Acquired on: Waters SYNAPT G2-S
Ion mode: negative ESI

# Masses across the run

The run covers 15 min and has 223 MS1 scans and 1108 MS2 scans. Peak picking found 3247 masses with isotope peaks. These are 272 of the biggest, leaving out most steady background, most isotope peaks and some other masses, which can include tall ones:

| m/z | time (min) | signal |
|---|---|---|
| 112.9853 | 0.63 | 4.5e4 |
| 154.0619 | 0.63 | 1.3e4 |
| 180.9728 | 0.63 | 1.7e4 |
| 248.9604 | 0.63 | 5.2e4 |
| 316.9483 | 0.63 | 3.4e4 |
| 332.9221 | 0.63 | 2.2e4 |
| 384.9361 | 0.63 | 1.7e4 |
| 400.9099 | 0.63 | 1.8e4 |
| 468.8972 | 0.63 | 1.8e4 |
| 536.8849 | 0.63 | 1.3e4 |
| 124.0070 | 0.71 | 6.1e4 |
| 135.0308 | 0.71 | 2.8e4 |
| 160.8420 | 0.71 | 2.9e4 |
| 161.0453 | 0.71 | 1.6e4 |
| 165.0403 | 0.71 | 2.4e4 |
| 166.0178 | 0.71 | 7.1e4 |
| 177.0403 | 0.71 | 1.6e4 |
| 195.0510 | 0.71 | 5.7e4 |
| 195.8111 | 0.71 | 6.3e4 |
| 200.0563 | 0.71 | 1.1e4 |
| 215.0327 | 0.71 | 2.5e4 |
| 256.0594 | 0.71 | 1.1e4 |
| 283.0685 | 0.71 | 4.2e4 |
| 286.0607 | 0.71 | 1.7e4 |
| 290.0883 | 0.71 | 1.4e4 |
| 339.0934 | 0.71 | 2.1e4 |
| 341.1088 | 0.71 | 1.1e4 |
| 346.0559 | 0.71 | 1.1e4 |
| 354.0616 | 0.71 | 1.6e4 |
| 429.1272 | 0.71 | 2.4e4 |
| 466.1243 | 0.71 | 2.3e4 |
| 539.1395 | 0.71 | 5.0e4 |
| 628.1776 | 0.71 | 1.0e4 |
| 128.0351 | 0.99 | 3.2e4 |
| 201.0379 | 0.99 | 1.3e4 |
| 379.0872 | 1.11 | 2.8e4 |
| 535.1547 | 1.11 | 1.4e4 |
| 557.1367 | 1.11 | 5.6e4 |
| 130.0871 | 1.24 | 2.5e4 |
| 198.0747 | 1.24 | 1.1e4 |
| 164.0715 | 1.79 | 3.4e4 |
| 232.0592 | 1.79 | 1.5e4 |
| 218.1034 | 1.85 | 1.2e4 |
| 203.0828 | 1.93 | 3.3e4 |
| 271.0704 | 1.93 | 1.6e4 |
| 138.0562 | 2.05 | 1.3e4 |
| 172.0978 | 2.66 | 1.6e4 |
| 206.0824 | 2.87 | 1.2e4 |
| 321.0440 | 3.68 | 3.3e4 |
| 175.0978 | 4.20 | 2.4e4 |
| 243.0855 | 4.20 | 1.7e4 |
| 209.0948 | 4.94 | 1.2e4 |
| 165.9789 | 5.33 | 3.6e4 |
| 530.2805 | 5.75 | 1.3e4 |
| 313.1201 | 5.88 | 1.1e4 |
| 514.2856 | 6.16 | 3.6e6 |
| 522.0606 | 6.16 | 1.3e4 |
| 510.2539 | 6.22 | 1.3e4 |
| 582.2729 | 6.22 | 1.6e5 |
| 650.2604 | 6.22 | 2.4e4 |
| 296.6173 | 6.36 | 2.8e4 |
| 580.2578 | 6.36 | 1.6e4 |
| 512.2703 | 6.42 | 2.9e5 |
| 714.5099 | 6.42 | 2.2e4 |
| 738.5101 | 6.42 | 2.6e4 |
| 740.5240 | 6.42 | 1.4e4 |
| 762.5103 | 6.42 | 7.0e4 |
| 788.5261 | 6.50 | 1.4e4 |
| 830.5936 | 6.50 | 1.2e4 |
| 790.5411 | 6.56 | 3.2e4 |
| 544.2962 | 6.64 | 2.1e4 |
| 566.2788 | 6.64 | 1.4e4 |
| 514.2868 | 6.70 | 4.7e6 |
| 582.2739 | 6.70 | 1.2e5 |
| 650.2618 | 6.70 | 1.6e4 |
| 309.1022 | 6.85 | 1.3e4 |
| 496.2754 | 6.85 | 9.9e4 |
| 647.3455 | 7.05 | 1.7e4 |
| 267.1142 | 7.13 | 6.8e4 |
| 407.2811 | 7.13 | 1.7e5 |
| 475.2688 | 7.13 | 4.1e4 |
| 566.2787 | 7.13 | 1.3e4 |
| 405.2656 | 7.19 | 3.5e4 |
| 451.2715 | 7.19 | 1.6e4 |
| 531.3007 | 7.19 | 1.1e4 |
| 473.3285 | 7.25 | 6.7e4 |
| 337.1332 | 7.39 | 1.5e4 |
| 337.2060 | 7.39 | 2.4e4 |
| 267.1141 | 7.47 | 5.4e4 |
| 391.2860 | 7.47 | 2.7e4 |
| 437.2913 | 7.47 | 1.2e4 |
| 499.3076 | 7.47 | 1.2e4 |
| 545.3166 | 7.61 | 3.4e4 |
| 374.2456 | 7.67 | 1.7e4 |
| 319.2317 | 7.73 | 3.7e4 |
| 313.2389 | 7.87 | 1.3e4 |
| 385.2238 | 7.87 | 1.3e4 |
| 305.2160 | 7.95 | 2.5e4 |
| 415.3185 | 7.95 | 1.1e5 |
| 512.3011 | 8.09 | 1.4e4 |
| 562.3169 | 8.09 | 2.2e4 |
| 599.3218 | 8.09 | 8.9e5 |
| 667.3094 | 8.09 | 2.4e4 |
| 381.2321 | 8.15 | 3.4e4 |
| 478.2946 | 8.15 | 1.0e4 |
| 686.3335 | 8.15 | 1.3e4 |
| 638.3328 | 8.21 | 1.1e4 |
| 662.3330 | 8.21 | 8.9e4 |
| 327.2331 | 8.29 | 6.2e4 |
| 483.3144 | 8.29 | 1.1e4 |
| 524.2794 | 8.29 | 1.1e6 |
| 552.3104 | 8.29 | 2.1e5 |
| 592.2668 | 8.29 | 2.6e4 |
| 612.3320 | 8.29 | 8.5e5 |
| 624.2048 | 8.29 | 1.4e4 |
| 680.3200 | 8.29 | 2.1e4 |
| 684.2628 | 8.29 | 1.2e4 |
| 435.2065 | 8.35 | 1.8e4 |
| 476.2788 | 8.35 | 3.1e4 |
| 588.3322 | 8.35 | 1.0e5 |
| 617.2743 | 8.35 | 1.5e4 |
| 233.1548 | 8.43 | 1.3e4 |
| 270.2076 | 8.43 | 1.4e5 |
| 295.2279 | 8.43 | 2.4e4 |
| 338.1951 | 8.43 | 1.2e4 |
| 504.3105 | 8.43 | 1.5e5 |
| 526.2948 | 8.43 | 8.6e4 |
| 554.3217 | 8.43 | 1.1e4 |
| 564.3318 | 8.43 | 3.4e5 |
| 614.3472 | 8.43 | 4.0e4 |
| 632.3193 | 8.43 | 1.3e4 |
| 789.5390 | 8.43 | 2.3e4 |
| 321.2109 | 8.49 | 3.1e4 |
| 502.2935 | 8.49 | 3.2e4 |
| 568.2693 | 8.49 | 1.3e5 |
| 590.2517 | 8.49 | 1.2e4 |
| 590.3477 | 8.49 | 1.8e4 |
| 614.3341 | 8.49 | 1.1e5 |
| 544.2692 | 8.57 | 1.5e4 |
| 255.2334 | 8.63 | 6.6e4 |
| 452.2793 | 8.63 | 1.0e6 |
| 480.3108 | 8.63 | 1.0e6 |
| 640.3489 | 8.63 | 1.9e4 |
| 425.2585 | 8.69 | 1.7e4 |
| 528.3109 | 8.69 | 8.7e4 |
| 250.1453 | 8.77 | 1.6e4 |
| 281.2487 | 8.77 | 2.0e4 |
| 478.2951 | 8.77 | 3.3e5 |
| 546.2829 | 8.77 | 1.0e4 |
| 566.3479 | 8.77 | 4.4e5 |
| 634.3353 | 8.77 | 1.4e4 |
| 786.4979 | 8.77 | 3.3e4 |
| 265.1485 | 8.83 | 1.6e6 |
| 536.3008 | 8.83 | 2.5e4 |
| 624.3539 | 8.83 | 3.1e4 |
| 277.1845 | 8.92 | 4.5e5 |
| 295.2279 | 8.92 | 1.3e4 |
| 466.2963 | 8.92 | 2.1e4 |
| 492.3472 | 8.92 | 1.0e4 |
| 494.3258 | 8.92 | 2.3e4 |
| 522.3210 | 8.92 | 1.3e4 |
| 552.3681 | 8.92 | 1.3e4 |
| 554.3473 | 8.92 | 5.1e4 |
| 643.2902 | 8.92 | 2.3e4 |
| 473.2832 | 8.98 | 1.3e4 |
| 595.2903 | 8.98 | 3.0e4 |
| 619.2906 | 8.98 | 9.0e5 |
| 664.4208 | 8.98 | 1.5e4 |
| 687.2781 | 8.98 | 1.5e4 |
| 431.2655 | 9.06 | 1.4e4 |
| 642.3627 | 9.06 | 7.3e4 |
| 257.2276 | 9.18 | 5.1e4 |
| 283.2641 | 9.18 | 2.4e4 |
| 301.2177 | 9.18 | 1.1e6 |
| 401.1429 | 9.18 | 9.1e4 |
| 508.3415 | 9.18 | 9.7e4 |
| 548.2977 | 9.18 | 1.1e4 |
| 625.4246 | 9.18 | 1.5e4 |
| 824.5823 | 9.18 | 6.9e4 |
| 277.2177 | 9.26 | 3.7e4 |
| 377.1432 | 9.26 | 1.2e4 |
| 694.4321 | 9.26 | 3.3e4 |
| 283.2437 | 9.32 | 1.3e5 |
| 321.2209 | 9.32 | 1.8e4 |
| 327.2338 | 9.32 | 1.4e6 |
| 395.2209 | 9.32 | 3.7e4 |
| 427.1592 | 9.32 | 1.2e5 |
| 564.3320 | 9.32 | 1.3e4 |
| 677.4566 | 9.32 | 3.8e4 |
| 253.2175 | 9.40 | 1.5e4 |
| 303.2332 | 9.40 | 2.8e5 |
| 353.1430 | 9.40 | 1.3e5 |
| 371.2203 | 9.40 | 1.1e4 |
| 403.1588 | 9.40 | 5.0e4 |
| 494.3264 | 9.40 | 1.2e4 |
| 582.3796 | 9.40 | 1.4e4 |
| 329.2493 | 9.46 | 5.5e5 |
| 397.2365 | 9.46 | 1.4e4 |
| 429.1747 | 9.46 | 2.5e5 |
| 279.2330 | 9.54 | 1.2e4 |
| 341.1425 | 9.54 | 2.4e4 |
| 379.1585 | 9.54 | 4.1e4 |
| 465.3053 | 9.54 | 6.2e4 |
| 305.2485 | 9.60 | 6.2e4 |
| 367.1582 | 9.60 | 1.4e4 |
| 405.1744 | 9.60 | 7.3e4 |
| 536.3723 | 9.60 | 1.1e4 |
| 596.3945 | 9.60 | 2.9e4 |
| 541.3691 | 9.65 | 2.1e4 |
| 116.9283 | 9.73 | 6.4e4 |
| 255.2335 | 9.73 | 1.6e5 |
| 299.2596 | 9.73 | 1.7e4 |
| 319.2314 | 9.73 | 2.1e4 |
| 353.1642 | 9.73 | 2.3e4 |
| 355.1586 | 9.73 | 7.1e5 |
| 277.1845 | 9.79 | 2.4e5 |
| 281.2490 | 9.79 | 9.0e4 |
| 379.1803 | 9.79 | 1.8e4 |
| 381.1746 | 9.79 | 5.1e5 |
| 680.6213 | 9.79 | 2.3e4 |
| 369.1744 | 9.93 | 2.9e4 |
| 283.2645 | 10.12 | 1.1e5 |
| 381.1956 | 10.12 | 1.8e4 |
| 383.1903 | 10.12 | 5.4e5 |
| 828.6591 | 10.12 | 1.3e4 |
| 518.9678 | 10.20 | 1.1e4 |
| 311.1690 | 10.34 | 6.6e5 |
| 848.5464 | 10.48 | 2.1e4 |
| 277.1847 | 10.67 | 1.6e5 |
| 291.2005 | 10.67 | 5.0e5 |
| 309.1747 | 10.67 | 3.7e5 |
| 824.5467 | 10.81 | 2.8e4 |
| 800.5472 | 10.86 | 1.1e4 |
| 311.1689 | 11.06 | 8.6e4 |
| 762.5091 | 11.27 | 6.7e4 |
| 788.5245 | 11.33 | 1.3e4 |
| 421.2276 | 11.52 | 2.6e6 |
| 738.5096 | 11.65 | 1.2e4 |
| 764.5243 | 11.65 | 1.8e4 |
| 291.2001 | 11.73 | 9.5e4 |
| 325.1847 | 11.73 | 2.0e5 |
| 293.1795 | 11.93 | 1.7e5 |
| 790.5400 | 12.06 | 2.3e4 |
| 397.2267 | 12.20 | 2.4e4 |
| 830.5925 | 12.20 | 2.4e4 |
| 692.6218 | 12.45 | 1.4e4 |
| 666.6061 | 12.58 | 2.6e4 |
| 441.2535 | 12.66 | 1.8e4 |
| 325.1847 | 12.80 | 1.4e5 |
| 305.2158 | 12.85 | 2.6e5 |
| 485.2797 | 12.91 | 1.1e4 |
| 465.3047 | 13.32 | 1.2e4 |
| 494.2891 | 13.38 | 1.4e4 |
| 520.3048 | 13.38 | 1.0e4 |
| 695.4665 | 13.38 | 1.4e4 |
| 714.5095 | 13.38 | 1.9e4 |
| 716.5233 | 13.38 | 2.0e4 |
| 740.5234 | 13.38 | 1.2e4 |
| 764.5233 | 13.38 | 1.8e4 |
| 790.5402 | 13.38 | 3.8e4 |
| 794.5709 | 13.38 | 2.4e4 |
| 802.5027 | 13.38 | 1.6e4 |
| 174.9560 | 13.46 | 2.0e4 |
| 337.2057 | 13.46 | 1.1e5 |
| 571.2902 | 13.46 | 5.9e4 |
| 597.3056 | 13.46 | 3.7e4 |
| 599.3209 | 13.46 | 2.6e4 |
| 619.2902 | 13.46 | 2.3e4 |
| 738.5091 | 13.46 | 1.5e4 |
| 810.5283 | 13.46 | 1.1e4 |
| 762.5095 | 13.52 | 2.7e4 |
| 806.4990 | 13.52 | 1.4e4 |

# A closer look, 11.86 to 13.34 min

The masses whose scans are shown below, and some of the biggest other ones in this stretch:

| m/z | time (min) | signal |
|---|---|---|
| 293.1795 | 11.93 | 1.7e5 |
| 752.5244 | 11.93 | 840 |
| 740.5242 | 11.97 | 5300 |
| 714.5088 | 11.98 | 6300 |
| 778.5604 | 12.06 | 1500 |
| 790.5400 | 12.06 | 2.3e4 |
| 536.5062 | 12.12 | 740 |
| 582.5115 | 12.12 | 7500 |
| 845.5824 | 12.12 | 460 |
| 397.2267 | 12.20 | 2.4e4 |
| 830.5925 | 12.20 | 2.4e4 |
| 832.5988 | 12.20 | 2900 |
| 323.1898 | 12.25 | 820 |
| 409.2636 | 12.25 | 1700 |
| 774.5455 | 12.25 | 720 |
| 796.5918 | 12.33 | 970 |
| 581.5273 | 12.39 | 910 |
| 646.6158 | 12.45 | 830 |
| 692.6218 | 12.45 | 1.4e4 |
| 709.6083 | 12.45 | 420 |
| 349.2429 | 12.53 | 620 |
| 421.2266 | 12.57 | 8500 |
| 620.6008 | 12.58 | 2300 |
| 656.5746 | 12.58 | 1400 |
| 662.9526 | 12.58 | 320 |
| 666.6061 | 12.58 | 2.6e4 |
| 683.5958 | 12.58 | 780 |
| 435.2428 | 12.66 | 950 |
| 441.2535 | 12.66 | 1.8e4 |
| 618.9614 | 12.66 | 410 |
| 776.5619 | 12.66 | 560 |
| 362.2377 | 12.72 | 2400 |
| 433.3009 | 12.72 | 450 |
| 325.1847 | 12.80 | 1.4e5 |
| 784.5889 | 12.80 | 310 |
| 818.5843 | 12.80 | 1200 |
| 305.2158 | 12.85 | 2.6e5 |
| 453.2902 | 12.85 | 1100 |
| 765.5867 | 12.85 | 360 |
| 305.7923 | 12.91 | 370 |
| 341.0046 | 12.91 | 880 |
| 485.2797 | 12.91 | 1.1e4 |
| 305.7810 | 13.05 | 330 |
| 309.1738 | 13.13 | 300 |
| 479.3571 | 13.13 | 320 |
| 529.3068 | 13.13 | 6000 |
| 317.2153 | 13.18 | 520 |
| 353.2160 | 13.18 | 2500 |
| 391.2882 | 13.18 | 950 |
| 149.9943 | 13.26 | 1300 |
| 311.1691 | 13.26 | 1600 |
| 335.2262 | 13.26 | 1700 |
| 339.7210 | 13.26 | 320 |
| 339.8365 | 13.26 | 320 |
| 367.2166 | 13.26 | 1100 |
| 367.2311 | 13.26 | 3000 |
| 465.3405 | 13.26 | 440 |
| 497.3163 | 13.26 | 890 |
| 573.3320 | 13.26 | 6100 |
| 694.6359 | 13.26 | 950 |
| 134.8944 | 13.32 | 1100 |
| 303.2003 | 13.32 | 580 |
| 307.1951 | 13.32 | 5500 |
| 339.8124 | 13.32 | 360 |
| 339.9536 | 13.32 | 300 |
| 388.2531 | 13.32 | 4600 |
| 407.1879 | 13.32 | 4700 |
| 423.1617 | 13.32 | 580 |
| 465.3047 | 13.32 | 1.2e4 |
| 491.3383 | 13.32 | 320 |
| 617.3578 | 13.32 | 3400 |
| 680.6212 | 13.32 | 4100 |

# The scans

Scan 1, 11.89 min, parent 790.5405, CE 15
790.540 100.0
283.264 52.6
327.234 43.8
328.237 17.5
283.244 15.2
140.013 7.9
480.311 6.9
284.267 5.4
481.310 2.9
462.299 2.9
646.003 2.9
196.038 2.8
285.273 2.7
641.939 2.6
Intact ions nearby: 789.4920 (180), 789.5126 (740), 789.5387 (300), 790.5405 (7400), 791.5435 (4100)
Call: Level 3: PE 18:0_22:6 | C45H78NO8P | [M-H]-. Double-bond positions are not determined.
Peaks: 140.013 C2H7NO4P- | 196.038 C5H11NO5P- | 283.244 C21H31- | 283.264 C18H35O2- | 327.234 C22H31O2- | 462.299 C23H45NO6P- | 481.310 C27H46O5P- | 790.540 C45H77NO8P- (precursor)

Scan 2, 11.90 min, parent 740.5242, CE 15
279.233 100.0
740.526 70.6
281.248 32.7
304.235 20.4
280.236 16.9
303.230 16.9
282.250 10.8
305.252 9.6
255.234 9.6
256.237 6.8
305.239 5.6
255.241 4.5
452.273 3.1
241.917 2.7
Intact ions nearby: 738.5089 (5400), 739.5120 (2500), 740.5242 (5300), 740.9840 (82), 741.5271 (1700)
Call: C41H75NO8P-; most likely C41H76NO8P as [M-H]-. No structure assigned. Likely class: Glycerophospholipids. A better scan would help confirm this.
Peaks: 279.233 C18H31O2- | 281.248 C18H33O2- | 740.526 C41H75NO8P- (precursor)

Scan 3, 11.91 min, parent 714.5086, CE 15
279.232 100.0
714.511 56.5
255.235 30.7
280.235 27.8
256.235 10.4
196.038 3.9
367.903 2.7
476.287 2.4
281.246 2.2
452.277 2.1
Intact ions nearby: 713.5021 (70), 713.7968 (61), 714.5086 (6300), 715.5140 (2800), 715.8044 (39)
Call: C39H74NO8P, seen as [M-H]-: PE 34:2. Only the total of carbons and double bonds is known. Belongs to phosphatidylethanolamine.
Peaks: 196.038 C5H11NO5P- | 279.232 C18H31O2- | 452.277 C21H43NO7P- | 714.511 C39H73NO8P- (precursor)

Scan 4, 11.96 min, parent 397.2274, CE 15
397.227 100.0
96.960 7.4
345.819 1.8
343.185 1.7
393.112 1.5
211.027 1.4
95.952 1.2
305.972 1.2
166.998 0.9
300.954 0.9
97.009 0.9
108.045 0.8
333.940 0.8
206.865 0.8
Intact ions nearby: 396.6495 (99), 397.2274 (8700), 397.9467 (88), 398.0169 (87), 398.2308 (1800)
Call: C18H37O7S-; most likely C18H38O7S as [M-H]-. No structure assigned.

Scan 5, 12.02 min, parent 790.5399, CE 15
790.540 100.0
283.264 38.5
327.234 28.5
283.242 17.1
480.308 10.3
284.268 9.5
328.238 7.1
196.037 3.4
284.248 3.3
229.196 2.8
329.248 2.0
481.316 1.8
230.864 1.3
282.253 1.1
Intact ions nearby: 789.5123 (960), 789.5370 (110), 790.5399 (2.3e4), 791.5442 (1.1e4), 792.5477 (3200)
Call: Fragments are those of a phosphatidylethanolamine. Mass fits PE 18:0_22:6, C45H78NO8P, as [M-H]-. Double-bond positions are not determined.
Peaks: 229.196 C17H25- | 283.242 C21H31- | 283.264 C18H35O2- | 327.234 C22H31O2- | 329.248 C22H33O2- | 480.308 C23H47NO7P- | 790.540 C45H77NO8P- (precursor)

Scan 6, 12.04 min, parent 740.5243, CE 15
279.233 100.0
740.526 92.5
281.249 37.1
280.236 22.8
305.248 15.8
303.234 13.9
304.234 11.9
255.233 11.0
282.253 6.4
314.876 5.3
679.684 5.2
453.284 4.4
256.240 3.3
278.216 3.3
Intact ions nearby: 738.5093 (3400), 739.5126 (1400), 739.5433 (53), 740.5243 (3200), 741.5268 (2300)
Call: C41H75NO8P-; most likely C41H76NO8P as [M-H]-. No structure assigned. Likely class: Glycerophospholipids.
Peaks: 255.233 C16H31O2- | 279.233 C18H31O2- | 281.249 C18H33O2- | 303.234 C20H31O2- | 305.248 C20H33O2- | 740.526 C41H75NO8P- (precursor)

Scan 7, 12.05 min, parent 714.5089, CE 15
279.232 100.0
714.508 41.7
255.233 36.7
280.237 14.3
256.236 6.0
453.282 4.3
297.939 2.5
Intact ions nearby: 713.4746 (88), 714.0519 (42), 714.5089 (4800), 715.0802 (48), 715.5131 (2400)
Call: [M-H]- of PE 16:0_18:2, C39H74NO8P (rule-based lipid annotation). Double-bond positions are not determined.
Peaks: 255.233 C16H31O2- | 279.232 C18H31O2- | 714.508 C39H73NO8P- (precursor)

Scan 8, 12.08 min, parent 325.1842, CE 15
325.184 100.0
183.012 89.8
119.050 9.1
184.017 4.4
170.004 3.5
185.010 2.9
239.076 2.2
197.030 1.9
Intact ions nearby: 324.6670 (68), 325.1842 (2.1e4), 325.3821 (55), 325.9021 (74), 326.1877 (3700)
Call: Ion formula C18H29O3S-; adduct and structure open. Likely class: Benzene and substituted derivatives.
Peaks: 119.050 C8H7O- | 183.012 C8H7O3S- | 325.184 C18H29O3S- (precursor)

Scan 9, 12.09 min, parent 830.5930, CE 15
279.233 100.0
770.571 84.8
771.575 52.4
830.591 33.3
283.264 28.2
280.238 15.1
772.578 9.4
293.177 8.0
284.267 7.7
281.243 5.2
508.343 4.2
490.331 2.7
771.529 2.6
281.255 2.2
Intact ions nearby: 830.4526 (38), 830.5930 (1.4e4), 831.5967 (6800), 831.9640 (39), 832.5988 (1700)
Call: Level 3: PC 18:0_18:2 | C44H84NO8P | [M+HCOO]-. Double-bond positions are not determined.
Peaks: 279.233 C18H31O2- | 283.264 C18H35O2- | 508.343 C25H51NO7P- | 770.571 C43H81NO8P- | 830.591 C45H85NO10P- (precursor)

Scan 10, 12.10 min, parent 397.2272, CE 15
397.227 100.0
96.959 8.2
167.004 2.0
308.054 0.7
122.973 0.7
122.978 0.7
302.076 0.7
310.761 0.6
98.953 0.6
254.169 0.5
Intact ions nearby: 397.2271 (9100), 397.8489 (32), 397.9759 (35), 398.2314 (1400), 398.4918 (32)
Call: C18H37O7S-; most likely C18H38O7S as [M-H]-. No structure assigned. A better scan would help confirm this.
Chance of each structure for C18H38O7S [M-H]-: 2-[2-(2-dodecoxyethoxy)ethoxy]ethyl hydrogen sulfate, CCCCCCCCCCCCOCCOCCOCCOS(=O)(=O)O (0.18) | 9,10,18-trihydroxyoctadecan-8-yl hydrogen sulfate, CCCCCCCC(OS(=O)(=O)O)C(O)C(O)CCCCCCCCO (0.04) | 1-[2-(2-decoxyethoxy)ethoxy]butan-2-yl hydrogen sulfate, CCCCCCCCCCOCCOCCOCC(CC)OS(=O)(=O)O (0.03) | CCCCCCCCCCCCC(COCCOCCO)OS(=O)(=O)O (0.03) | something else (0.72)
Peaks: 96.959 HO4S- | 397.227 C18H37O7S- (precursor)

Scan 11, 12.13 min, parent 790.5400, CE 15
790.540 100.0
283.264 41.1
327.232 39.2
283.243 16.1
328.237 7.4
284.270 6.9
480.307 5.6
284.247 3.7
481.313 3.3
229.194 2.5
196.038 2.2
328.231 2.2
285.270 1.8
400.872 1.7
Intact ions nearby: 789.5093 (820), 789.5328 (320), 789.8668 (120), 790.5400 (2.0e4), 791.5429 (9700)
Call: Lipid: PE 18:0_22:6 (C45H78NO8P, [M-H]-).
Peaks: 196.038 C5H11NO5P- | 283.243 C21H31- | 283.264 C18H35O2- | 327.232 C22H31O2- | 790.540 C45H77NO8P- (precursor)

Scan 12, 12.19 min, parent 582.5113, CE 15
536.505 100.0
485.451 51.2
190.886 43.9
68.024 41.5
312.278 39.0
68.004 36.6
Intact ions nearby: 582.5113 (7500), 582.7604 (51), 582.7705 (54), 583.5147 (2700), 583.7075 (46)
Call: Tentative composition C35H68NO5-. Some main peaks are unassigned, so the spectrum may be mixed.

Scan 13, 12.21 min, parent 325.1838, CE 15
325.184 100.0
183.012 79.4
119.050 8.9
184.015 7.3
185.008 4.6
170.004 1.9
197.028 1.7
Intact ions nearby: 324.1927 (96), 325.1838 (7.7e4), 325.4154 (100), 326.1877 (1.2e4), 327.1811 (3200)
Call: Reads as iron adduct ion (FeC12H33N2O4-).

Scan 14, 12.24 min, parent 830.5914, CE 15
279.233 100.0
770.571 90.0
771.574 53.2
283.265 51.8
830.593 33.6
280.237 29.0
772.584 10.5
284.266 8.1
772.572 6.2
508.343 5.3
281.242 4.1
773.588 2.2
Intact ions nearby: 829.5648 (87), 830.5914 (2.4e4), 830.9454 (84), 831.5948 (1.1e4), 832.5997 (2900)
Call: Lipid: PC 18:0_18:2 (C44H84NO8P, [M+HCOO]-). Double-bond positions are not determined.
Peaks: 279.233 C18H31O2- | 283.265 C18H35O2- | 770.571 C43H81NO8P- | 772.584 C43H83NO8P- | 830.593 C45H85NO10P- (precursor)

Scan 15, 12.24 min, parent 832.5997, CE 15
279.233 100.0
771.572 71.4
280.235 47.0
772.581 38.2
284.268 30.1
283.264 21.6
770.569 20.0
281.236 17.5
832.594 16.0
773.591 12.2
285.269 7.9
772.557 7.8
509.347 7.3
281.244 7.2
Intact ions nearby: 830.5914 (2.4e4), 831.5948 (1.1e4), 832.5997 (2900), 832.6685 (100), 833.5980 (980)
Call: Ion formula C45H85NO10P-; adduct and structure open. The selected precursor is its M+2 isotope peak.

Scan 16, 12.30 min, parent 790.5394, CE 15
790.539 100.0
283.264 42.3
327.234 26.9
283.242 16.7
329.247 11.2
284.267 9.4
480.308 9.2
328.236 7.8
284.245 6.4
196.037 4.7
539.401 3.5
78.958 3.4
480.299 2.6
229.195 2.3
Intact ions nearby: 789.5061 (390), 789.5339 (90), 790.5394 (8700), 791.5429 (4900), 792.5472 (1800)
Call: [M-H]- of PE 18:0_22:6, C45H78NO8P (rule-based lipid annotation). Chain lengths come from the fragments; sn-positions and double-bond positions are open.
Peaks: 196.037 C9H8O5-• | 283.242 C21H31- | 283.264 C18H35O2- | 327.234 C22H31O2- | 790.539 C45H77NO8P- (precursor)

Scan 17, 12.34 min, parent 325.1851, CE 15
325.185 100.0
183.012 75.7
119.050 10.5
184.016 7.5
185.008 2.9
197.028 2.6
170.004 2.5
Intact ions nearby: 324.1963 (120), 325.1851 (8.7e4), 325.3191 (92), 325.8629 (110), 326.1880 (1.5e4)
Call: C18H29O3S-; most likely C18H30O3S as [M-H]-. No structure assigned. Likely class: Benzene and substituted derivatives.
Chance of each structure for C18H30O3S [M-H]-: 4-dodecan-6-ylbenzenesulfonic acid, CCCCCCC(CCCCC)c1ccc(S(=O)(=O)O)cc1 (0.24) | 4-dodecan-3-ylbenzenesulfonic acid, CCCCCCCCCC(CC)c1ccc(S(=O)(=O)O)cc1 (0.13) | 4-dodecan-5-ylbenzenesulfonic acid, CCCCCCCC(CCCC)c1ccc(S(=O)(=O)O)cc1 (0.11) | Dodecylbenzenesulfonic acid, CCCCCCCCCCCCc1ccc(S(=O)(=O)O)cc1 (0.05) | 4-dodecan-4-ylbenzenesulfonic acid, CCCCCCCCC(CCC)c1ccc(S(=O)(=O)O)cc1 (0.04) | something else (0.43)
Peaks: 119.050 C8H7O- | 183.012 C8H7O3S- | 325.185 C18H29O3S- (precursor)

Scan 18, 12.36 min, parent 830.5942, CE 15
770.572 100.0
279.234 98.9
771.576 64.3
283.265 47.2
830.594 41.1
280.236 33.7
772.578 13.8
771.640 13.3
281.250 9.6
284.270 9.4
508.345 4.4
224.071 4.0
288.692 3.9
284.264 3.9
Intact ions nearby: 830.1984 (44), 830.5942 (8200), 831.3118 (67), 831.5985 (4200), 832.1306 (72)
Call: phosphatidylcholine; PC 18:0_18:2; C44H84NO8P; [M+HCOO]-. Chain lengths come from the fragments; sn-positions and double-bond positions are open.
Peaks: 224.071 C14H10NO2- | 279.234 C18H31O2- | 283.265 C18H35O2- | 770.572 C43H81NO8P- | 771.576 C43H82NO8P-• | 830.594 C45H85NO10P- (precursor)

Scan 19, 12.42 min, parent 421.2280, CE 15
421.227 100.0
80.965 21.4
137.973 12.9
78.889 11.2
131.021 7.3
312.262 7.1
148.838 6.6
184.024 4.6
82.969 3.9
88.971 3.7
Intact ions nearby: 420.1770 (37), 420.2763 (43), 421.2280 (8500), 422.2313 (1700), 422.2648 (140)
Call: C20H37O7S-; most likely C20H38O7S as [M-H]-. No structure assigned.

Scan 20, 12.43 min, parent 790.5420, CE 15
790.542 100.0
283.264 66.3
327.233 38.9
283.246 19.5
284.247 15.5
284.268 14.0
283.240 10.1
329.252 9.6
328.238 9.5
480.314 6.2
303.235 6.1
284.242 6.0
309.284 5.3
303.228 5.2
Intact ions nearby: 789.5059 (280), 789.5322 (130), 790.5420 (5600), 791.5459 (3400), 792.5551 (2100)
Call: Probably PE 40:6, C45H78NO8P, as [M-H]-. A better scan would help confirm this.
Peaks: 283.264 C18H35O2- | 327.233 C22H31O2- | 480.314 C30H42NO4- | 790.542 C45H77NO8P- (precursor)

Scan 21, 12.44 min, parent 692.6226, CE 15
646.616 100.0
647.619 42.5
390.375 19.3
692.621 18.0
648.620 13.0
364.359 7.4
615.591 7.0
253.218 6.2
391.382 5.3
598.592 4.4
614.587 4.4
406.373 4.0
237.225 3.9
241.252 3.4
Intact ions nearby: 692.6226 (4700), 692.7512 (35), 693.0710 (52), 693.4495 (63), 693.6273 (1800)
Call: Ion formula C43H82NO5-; adduct and structure open. Likely class: Sphingolipids.
Peaks: 253.218 C16H29O2- | 364.359 C24H46NO- | 390.375 C26H48NO- | 598.592 C41H76NO- | 614.587 C41H76NO2- | 646.616 C42H80NO3- | 692.621 C43H82NO5- (precursor)

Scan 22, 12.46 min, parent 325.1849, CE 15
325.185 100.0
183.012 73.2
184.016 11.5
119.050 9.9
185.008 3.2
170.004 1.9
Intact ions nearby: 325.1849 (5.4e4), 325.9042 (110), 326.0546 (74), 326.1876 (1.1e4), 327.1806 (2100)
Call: Ion formula C18H29O3S-; adduct and structure open. Likely class: Benzene and substituted derivatives.
Peaks: 119.050 C8H7O- | 183.012 C8H7O3S- | 325.185 C18H29O3S- (precursor)

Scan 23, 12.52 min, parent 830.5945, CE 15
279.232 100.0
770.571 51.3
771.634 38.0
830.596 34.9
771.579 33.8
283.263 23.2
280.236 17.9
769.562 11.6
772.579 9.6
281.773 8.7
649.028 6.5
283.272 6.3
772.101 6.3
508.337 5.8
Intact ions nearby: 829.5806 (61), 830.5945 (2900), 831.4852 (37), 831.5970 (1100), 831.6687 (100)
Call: PC 18:0_18:2, C44H84NO8P, [M+HCOO]-; phosphatidylcholine by its class-specific fragments. Double-bond positions are not determined.
Peaks: 283.263 C18H35O2- | 769.562 C43H80NO8P-• | 770.571 C43H81NO8P- | 771.579 C43H82NO8P-• | 830.596 C45H85NO10P- (precursor)

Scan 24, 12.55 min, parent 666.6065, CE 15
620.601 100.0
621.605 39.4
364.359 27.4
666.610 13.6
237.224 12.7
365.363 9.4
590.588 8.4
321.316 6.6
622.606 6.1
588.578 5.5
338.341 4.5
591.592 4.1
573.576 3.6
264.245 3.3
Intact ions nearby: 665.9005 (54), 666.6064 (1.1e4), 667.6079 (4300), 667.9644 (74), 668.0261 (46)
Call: Ion formula C41H80NO5-; adduct and structure open. Likely class: Sphingolipids.
Peaks: 321.316 C22H41O- | 364.359 C24H46NO- | 590.588 C39H76NO2- | 620.601 C40H78NO3- | 666.610 C41H80NO5- (precursor)

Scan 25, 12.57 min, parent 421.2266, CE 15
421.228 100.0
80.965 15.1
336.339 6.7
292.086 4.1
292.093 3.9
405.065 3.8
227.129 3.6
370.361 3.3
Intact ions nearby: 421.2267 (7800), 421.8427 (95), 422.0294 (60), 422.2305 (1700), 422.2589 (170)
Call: [M-H]- of C20H38O7S; best candidate, uncertain: Docusate, CCCCC(CC)COC(=O)CC(C(=O)OCC(CC)CCCC)S(=O)(=O)O.

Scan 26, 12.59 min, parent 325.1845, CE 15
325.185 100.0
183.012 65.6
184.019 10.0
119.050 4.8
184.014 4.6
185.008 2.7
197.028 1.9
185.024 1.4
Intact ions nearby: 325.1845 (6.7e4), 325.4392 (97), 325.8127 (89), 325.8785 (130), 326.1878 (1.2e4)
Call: Ion formula C18H29O3S-; adduct and structure open. Likely class: Benzene and substituted derivatives.
Peaks: 119.050 C8H7O- | 183.012 C8H7O3S- | 184.019 C8H8O3S-• | 325.185 C18H29O3S- (precursor)

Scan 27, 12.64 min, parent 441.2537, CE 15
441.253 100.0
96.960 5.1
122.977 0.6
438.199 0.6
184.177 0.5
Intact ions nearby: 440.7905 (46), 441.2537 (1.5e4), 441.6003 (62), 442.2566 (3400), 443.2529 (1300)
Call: Tentative composition C20H41O8S-.
Chance of each structure for C20H42O8S [M-H]-: CCCCCCCCCCCCOCCOCCOCCOCCOS(=O)(=O)O (0.33) | 1,1-bis(2-ethoxyethoxy)dodecyl hydrogen sulfate, CCCCCCCCCCCC(OCCOCC)(OCCOCC)OS(=O)(=O)O (0.05) | CCCCCCCCCCOCCOCCOCCOCC(CC)OS(=O)(=O)O (0.04) | CCCCCCCCOCCCOCCCOCCCOCCCOS(=O)(=O)O (0.03) | something else (0.55)
Peaks: 96.960 HO4S- | 441.253 C20H41O8S- (precursor)

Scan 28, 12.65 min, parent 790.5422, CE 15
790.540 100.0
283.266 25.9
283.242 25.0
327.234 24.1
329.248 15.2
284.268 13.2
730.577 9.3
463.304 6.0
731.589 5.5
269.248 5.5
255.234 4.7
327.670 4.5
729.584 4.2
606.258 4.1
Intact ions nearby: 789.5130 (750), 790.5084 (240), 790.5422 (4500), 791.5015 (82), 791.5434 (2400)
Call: Ion formula C45H77NO8P-; adduct and structure open.

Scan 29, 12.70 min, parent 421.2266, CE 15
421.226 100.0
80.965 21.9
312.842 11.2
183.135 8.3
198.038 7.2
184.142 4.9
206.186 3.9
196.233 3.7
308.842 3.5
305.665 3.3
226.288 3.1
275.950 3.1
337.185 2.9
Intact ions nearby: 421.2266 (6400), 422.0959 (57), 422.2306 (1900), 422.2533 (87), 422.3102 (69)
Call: Tentative composition C20H37O7S-. A better scan would help confirm this.

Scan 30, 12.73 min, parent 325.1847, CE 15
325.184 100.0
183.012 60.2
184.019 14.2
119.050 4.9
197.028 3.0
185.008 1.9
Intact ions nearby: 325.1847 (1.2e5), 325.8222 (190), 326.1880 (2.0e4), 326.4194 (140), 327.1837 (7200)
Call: Ion formula C18H29O3S-; adduct and structure open. Likely class: Benzene and substituted derivatives.
Peaks: 119.050 C8H7O- | 183.012 C8H7O3S- | 197.028 C9H9O3S- | 325.184 C18H29O3S- (precursor)

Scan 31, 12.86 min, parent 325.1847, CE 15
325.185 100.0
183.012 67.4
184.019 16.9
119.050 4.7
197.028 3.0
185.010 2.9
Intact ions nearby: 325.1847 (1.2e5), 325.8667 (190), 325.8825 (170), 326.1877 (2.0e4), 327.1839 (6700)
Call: Ion formula C18H29O3S-; adduct and structure open. Likely class: Benzene and substituted derivatives.
Peaks: 119.050 C8H7O- | 183.012 C8H7O3S- | 197.028 C9H9O3S- | 325.185 C18H29O3S- (precursor)

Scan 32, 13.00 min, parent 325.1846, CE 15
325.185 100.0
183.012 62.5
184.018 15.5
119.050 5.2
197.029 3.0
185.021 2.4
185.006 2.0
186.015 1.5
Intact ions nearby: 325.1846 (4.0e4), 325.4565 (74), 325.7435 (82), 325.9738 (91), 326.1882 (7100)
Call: Ion formula C18H29O3S-; adduct and structure open. Likely class: Benzene and substituted derivatives.
Peaks: 119.050 C8H7O- | 183.012 C8H7O3S- | 325.185 C18H29O3S- (precursor)

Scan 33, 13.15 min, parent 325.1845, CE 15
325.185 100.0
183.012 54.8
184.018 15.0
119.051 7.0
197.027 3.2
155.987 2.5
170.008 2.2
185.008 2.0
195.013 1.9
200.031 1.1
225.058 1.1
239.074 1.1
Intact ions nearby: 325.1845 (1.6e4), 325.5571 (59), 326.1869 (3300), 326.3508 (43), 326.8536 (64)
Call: Ion formula C18H29O3S-; adduct and structure open. Likely class: Benzene and substituted derivatives. A better scan would help confirm this.
Peaks: 119.051 C8H7O- | 183.012 C8H7O3S- | 197.027 C9H9O3S- | 325.185 C18H29O3S- (precursor)

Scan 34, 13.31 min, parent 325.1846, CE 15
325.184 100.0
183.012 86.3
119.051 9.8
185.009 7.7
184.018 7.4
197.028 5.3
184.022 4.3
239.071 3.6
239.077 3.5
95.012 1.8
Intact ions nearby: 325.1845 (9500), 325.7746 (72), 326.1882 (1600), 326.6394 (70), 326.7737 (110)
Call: Ion formula C18H29O3S-; adduct and structure open. Likely class: Benzene and substituted derivatives. A better scan would help confirm this.
Peaks: 119.051 C8H7O- | 183.012 C8H7O3S- | 197.028 C9H9O3S- | 325.184 C18H29O3S- (precursor)

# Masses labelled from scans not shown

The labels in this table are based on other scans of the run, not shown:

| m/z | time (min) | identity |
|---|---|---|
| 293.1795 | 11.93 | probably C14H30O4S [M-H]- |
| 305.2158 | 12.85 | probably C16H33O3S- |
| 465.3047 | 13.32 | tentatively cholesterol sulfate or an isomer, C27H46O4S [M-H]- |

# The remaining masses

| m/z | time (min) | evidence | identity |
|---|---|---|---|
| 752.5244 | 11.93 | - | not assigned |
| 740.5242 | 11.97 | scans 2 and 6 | probably C41H76NO8P [M-H]- |
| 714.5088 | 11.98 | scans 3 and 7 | putatively PE 34:2, C39H74NO8P [M-H]- |
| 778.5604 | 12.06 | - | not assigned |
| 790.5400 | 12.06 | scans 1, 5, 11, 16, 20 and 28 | PE 18:0_22:6, C45H78NO8P [M-H]- |
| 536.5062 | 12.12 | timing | probably an in-source fragment of the molecule that gives 582.5115 (tentatively C35H68NO5-) |
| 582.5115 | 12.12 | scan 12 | tentatively C35H68NO5- (the spectrum may be mixed) |
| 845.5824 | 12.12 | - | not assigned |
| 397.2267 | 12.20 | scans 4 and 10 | probably C18H38O7S [M-H]- |
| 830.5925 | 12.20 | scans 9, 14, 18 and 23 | PC 18:0_18:2, C44H84NO8P [M+HCOO]- |
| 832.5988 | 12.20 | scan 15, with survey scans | probably an isotope peak of 830.5925 |
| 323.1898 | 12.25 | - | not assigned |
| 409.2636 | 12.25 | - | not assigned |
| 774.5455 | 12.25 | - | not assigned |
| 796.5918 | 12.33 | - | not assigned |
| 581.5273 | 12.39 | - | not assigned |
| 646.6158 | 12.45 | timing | probably an in-source fragment of the molecule that gives 692.6218 (C43H82NO5-) |
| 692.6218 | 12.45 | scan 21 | C43H82NO5- |
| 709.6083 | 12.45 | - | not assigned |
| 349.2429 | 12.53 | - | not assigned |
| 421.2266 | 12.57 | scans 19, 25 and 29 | tentatively Docusate, C20H38O7S [M-H]-, usually a lab contaminant |
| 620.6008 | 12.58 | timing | probably [M-H]- of the molecule that gives 666.6061 (C40H79NO3) |
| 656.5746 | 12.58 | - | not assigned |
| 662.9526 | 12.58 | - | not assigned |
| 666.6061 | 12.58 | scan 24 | C41H80NO5-, which with 620.6008 and 683.5958 fits [M+HCOO]- of C40H79NO3 |
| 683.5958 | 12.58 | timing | probably [M+NO3]- of the molecule that gives 666.6061 (C40H79NO3) |
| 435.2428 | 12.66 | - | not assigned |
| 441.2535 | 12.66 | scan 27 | tentatively C20H41O8S- |
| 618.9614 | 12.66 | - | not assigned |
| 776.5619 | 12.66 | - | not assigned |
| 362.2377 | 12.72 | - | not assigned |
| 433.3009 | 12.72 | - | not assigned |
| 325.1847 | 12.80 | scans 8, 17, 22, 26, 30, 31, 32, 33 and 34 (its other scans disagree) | probably C18H30O3S [M-H]- |
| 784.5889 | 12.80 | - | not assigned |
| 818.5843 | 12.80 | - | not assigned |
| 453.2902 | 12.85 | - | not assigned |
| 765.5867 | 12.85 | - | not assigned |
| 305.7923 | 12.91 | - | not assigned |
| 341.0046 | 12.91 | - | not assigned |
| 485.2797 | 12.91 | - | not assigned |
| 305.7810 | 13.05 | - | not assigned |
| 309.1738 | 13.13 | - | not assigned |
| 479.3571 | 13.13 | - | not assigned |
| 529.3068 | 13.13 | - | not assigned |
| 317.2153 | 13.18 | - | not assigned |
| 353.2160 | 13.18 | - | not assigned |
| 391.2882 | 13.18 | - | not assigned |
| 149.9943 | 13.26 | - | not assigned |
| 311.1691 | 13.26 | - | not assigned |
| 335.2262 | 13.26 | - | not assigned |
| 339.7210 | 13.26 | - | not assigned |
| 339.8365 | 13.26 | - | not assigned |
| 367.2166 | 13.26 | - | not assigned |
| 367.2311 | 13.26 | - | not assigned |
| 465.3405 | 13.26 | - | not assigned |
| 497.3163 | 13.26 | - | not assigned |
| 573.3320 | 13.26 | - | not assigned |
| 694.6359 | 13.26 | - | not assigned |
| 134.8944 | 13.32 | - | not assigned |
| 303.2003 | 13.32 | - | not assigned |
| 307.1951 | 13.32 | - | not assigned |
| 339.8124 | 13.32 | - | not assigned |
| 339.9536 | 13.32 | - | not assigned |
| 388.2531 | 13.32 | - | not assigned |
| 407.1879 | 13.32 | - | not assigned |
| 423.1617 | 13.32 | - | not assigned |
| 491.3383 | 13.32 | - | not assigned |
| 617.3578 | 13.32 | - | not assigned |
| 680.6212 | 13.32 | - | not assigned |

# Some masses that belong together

- At 12.58 min, 3 masses probably come from one molecule, C40H79NO3: 666.6061 [M+HCOO]-, 620.6008 [M-H]- and 683.5958 [M+NO3]-.